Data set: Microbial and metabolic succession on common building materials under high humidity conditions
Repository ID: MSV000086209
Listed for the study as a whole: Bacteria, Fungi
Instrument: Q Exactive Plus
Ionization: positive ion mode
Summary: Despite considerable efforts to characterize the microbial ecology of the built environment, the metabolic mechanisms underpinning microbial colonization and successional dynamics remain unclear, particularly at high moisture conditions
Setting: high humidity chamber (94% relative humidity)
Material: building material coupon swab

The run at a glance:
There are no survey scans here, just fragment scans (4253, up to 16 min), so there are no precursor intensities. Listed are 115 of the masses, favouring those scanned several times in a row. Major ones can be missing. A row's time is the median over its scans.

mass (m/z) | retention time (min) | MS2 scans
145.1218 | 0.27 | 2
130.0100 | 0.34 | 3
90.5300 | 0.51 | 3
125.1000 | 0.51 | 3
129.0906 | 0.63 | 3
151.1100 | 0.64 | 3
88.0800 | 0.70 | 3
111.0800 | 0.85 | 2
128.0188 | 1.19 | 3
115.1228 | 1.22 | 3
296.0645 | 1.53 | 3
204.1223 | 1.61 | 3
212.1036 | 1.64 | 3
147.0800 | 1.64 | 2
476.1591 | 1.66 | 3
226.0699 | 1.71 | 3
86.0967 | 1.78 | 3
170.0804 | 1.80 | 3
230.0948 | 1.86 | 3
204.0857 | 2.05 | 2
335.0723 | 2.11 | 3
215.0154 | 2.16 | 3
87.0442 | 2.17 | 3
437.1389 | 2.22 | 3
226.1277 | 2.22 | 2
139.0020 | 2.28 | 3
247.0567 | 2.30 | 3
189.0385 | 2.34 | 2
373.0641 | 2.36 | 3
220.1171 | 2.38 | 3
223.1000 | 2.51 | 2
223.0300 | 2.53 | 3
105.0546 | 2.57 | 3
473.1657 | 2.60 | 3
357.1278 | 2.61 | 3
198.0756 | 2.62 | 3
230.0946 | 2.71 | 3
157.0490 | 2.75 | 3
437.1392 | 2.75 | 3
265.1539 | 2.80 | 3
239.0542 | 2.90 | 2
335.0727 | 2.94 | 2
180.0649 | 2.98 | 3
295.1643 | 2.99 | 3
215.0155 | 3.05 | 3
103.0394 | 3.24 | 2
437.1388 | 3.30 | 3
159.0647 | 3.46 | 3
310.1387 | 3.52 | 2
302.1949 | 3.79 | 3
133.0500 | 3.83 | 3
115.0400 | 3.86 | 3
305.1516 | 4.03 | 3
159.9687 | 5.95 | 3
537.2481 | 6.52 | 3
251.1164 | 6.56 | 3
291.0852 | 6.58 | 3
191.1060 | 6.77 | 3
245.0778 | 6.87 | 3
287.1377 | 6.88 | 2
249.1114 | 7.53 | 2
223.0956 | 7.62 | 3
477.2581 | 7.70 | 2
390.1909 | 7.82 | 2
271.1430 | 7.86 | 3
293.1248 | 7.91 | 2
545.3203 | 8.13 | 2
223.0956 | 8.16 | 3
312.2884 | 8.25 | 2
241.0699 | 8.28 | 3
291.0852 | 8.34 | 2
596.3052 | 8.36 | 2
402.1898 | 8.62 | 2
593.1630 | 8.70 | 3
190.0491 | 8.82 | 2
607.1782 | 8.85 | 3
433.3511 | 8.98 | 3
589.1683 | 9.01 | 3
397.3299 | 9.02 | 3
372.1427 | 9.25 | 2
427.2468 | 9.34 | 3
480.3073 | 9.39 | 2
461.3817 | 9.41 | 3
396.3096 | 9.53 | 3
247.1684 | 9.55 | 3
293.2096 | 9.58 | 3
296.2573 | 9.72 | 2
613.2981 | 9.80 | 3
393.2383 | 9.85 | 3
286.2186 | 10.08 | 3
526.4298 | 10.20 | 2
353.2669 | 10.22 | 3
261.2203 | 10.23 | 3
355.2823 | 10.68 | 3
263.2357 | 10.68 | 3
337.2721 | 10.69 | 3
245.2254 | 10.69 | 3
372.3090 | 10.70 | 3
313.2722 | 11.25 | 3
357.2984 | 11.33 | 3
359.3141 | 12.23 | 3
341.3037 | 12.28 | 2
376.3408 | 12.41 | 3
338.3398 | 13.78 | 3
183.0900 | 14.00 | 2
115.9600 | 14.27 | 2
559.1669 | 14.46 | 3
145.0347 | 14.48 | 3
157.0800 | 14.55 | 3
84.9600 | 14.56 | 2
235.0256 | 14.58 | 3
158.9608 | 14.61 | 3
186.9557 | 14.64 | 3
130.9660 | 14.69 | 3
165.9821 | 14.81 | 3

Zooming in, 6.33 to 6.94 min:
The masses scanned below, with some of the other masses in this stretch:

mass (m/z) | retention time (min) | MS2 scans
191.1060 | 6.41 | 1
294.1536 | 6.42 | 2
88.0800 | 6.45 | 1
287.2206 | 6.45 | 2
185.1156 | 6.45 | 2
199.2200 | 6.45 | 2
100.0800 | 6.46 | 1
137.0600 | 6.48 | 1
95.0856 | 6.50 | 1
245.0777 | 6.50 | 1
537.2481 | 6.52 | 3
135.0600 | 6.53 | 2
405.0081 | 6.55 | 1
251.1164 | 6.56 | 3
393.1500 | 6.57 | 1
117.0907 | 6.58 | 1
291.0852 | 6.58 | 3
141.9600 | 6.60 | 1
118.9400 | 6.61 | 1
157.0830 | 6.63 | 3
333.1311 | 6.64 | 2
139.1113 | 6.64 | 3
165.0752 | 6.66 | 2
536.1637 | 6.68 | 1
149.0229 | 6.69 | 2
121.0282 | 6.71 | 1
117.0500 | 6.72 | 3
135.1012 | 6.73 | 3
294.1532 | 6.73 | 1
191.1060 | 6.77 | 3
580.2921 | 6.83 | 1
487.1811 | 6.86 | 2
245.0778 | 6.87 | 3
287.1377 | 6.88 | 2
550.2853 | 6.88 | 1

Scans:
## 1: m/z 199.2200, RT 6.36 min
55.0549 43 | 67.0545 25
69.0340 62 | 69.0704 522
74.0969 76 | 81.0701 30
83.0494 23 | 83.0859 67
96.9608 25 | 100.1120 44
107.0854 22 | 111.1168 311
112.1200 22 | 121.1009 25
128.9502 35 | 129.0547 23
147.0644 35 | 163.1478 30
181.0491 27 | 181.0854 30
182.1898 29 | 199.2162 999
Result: No confident match or formula.

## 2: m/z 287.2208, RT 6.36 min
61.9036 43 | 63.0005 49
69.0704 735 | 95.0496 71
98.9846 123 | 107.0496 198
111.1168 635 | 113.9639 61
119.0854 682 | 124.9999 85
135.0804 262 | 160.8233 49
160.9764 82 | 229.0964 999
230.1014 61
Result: Best ion formula, uncertain: C16H31O4+. Confidence 0.72.
Annotated peaks:
  m/z 69.0704 C5H9+
  m/z 95.0496 C6H7O+
  m/z 107.0496 C7H7O+
  m/z 111.1168 C8H15+
  m/z 119.0854 C9H11+
  m/z 135.0804 C9H11O+

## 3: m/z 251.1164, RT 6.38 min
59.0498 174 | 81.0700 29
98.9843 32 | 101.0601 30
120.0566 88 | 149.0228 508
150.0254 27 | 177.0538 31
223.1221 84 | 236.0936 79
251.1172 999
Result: Mass differences fit CO to 223.1221. Low-mass fragments fit 101.0601 C5H9O2+, 81.0700 C6H9+, 59.0498 C3H7O+.

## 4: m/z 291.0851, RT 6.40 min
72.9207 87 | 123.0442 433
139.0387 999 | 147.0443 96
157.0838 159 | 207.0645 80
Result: [M+H]+ of C15H14O6, probably epicatechin, Oc1cc(O)c2c(c1)OC(c1ccc(O)c(O)c1)C(O)C2. Confidence 0.81.
Chance of each structure for C15H14O6 [M+H]+:
  epicatechin, Oc1cc(O)c2c(c1)OC(c1ccc(O)c(O)c1)C(O)C2 (81%)
  something else (19%)
Annotated peaks:
  m/z 123.0442 C7H7O2+
  m/z 139.0387 C7H7O3+
  m/z 147.0443 C9H7O2+
  m/z 207.0645 C11H11O4+ loss of C4H4O2

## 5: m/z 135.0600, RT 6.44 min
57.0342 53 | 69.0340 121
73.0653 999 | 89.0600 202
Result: Low-mass fragments fit 73.0653 C4H9O+.

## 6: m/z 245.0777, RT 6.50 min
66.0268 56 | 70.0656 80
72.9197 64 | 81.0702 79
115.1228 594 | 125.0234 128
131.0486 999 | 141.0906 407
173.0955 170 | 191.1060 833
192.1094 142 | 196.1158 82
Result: Best ion formula, uncertain: C12H14NaO4+. Confidence 0.57.
Annotated peaks:
  m/z 81.0702 C6H9+
  m/z 125.0234 C6H5O3+
  m/z 131.0486 C9H7O+
  m/z 141.0906 C8H13O2+

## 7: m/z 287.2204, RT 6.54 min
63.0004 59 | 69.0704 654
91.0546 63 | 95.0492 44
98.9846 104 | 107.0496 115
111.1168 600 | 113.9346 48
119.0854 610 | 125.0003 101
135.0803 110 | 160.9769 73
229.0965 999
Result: Best ion formula, uncertain: C16H31O4+. Confidence 0.72.
Annotated peaks:
  m/z 69.0704 C5H9+
  m/z 91.0546 C7H7+
  m/z 95.0492 C6H7O+
  m/z 107.0496 C7H7O+
  m/z 111.1168 C8H15+
  m/z 119.0854 C9H11+
  m/z 135.0803 C9H11O+

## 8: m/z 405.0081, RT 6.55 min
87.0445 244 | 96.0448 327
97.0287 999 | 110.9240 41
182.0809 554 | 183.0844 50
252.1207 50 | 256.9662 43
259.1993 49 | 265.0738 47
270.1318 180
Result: [M+H]+ of C9H14N2O12P2; probably Uridine 5'-diphosphate, O=c1ccn(C2OC(COP(=O)(O)OP(=O)(O)O)C(O)C2O)c(=O)[nH]1 or a near isomer. Confidence 0.88. Class: Pyrimidine nucleotides.
Chance of each structure for C9H14N2O12P2 [M+H]+:
  Uridine 5'-diphosphate, O=c1ccn(C2OC(COP(=O)(O)OP(=O)(O)O)C(O)C2O)c(=O)[nH]1 (39%)
  O=c1ccn(C2OC(COP(=O)(O)O)C(OP(=O)(O)O)C2O)c(=O)[nH]1 (8%)
  something else (53%)
Annotated peaks:
  m/z 87.0445 C4H7O2+
  m/z 96.0448 C5H6NO+
  m/z 97.0287 C5H5O2+
  m/z 182.0809 C9H12NO3+

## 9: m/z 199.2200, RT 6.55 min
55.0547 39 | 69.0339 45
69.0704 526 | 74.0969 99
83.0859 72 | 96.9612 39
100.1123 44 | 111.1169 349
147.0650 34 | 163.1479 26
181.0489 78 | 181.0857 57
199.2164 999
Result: Not annotated.

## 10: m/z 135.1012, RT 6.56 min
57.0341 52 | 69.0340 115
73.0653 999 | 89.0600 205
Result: [M+H]+ of C6H14O3, probably 2-(2-Ethoxyethoxy)ethanol, CCOCCOCCO. Confidence 0.77.
Chance of each structure for C6H14O3 [M+H]+:
  2-(2-Ethoxyethoxy)ethanol, CCOCCOCCO (77%)
  something else (23%)
Annotated peaks:
  m/z 57.0341 C3H5O+
  m/z 69.0340 C4H5O+
  m/z 73.0653 C4H9O+ (*CCOCC)
  m/z 89.0600 C4H9O2+ loss of C2H6O

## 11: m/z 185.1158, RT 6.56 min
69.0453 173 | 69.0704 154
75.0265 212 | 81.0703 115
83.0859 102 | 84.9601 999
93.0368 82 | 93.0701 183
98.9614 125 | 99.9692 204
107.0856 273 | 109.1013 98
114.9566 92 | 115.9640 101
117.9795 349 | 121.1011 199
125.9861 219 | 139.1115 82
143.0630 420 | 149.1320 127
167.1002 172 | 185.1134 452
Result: The ion is C10H17O3+. A better scan would help confirm this. Much of the strong signal is not assigned to this ion.

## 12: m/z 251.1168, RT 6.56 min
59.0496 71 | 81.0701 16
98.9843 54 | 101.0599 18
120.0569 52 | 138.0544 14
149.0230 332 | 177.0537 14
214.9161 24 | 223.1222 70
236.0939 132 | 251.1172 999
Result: Best ion formula, uncertain: C16H15N2O+. This ion alone may not settle the call.

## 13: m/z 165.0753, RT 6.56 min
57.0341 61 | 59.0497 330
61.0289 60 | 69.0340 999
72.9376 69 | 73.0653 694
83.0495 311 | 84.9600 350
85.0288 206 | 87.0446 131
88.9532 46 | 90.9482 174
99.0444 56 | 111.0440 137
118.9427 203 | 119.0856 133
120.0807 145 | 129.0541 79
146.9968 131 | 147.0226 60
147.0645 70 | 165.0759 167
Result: Mass differences fit 3 H2O to 111.0440. Low-mass fragments fit 119.0856 C9H11+, 99.0444 C5H7O2+, 87.0446 C4H7O2+, 73.0653 C4H9O+, 61.0289 C2H5O2+, 59.0497 C3H7O+, 57.0341 C3H5O+.

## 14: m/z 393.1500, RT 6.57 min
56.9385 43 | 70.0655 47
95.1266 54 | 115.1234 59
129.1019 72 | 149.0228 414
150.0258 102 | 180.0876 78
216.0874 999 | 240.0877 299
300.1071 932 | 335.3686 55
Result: [M+H]+ of C16H20N6O6; best candidate, uncertain: COC(=O)NC(C(=O)OC)C(O)Cc1c(C)nc2n(C)c3nc[nH]c3c(=O)n12. Confidence 0.63.
Chance of each structure for C16H20N6O6 [M+H]+:
  COC(=O)NC(C(=O)OC)C(O)Cc1c(C)nc2n(C)c3nc[nH]c3c(=O)n12 (63%)
  something else (37%)
Annotated peaks:
  m/z 70.0655 C4H8N+
  m/z 115.1234 C6H15N2+
  m/z 129.1019 C6H13N2O+
  m/z 149.0228 C8H5O3+
  m/z 180.0876 C7H10N5O+
  m/z 240.0877 C12H10N5O+
  m/z 300.1071 C11H16N4O6+•

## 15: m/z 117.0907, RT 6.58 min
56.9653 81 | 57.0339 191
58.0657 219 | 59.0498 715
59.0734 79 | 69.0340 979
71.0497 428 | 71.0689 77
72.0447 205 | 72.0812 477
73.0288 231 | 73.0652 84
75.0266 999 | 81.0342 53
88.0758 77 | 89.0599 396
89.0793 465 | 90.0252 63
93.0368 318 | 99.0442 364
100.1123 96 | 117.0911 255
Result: The ion is C6H13O2+.

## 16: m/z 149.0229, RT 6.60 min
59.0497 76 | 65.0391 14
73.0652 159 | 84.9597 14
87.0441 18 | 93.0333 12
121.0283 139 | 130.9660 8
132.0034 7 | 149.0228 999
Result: The ion is C8H5O3+. A better scan would help confirm this.

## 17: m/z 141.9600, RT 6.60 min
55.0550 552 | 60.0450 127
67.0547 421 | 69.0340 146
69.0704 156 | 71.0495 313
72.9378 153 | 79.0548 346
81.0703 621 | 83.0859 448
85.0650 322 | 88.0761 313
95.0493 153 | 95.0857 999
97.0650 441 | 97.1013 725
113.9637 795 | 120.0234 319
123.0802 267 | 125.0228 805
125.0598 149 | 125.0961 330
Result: No annotation.

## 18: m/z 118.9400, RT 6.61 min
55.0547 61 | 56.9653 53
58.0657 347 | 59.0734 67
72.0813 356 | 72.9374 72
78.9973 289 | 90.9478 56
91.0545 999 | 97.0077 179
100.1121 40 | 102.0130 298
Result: No confident match or formula.

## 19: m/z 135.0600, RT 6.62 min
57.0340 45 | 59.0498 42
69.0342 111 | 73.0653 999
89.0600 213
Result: Low-mass fragments fit 73.0653 C4H9O+.

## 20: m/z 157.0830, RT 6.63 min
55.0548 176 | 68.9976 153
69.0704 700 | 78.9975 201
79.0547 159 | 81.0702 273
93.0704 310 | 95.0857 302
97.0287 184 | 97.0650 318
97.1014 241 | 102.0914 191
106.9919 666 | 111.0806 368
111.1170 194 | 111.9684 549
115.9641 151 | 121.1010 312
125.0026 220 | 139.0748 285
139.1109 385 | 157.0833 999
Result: Best ion formula, uncertain: C6H14NaO3+. This ion alone may not settle the call. Much of the strong signal is not assigned to this ion.

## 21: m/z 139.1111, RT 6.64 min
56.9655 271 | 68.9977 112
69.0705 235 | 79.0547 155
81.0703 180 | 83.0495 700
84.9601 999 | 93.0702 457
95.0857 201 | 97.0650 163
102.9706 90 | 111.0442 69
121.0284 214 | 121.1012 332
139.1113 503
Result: The ion is C9H15O+. Confidence 1.00.
Chance of each structure for C9H14O [M+H]+:
  Trans,cis-2,6-Nonadienal, CCC=CCCC=CC=O (14%)
  7-methyloct-6-en-1-yn-3-ol, C#CC(O)CCC=C(C)C (5%)
  CC(C)C1C=CC(=O)CC1 (5%)
  something else (76%)
Annotated peaks:
  m/z 69.0705 C5H9+ loss of C4H6O
  m/z 79.0547 C6H7+ loss of C3H8O
  m/z 81.0703 C6H9+ loss of C3H6O
  m/z 83.0495 C5H7O+ loss of C4H8
  m/z 93.0702 C7H9+ loss of C2H6O
  m/z 95.0857 C7H11+ loss of C2H4O
  m/z 97.0650 C6H9O+ loss of C3H6
  m/z 121.1012 C9H13+ loss of H2O
  m/z 139.1113 C9H15O+ (precursor)

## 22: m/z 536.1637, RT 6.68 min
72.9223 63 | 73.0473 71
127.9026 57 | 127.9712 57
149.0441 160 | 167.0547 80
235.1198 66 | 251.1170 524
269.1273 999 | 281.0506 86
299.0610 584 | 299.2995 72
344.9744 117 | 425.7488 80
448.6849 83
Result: Reads as siloxane background ion. Confidence 0.95.

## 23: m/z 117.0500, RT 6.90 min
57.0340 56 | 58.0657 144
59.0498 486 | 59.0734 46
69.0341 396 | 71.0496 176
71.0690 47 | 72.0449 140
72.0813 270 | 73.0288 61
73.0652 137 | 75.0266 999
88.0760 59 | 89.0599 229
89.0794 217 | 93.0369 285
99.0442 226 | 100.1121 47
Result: Low-mass fragments fit 58.0657 C3H8N+.

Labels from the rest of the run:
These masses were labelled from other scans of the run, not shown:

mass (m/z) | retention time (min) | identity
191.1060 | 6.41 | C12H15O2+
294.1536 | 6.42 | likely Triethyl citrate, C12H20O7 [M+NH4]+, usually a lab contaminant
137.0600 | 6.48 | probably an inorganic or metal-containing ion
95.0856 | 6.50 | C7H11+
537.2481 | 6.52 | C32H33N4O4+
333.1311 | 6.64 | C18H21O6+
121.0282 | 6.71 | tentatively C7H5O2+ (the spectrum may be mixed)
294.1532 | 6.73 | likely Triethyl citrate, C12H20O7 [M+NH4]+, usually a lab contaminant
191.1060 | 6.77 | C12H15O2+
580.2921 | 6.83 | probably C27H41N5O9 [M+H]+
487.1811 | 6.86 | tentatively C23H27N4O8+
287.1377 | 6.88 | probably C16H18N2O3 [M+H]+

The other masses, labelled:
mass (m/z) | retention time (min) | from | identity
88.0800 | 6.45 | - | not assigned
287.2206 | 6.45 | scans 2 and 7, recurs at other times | tentatively C16H31O4+ (perhaps background, or a peak's tail)
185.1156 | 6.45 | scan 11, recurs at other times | probably C10H17O3+ (the spectrum may be mixed) (perhaps background, or a peak's tail)
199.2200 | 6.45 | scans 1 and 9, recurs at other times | not assigned (perhaps background, or a peak's tail)
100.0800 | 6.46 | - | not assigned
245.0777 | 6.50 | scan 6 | tentatively C12H14NaO4+
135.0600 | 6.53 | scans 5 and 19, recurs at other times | not assigned (perhaps background, or a peak's tail)
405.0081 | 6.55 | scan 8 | likely Uridine 5'-diphosphate or an isomer, C9H14N2O12P2 [M+H]+
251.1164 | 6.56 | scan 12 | tentatively C16H15N2O+
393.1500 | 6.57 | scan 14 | tentatively COC(=O)NC(C(=O)OC)C(O)Cc1c(C)nc2n(C)c3nc[nH]c3c(=O)n12, C16H20N6O6 [M+H]+
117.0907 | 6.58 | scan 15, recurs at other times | probably C6H13O2+ (perhaps background, or a peak's tail)
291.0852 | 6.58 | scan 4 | likely epicatechin, C15H14O6 [M+H]+
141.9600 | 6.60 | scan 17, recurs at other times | not assigned (perhaps background, or a peak's tail)
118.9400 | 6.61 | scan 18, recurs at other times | not assigned (perhaps background, or a peak's tail)
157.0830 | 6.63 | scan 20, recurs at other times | tentatively C6H14NaO3+ (the spectrum may be mixed) (perhaps background, or a peak's tail)
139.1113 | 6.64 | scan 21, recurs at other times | C9H15O+ (perhaps background, or a peak's tail)
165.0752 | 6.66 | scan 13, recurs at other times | not assigned (perhaps background, or a peak's tail)
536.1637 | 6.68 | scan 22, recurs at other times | probably a siloxane background ion (perhaps background, or a peak's tail)
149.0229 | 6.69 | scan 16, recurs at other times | probably C8H5O3+ (perhaps background, or a peak's tail)
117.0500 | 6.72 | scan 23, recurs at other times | not assigned (perhaps background, or a peak's tail)
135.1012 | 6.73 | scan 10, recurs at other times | likely 2-(2-Ethoxyethoxy)ethanol, C6H14O3 [M+H]+, usually a lab contaminant (perhaps background, or a peak's tail)
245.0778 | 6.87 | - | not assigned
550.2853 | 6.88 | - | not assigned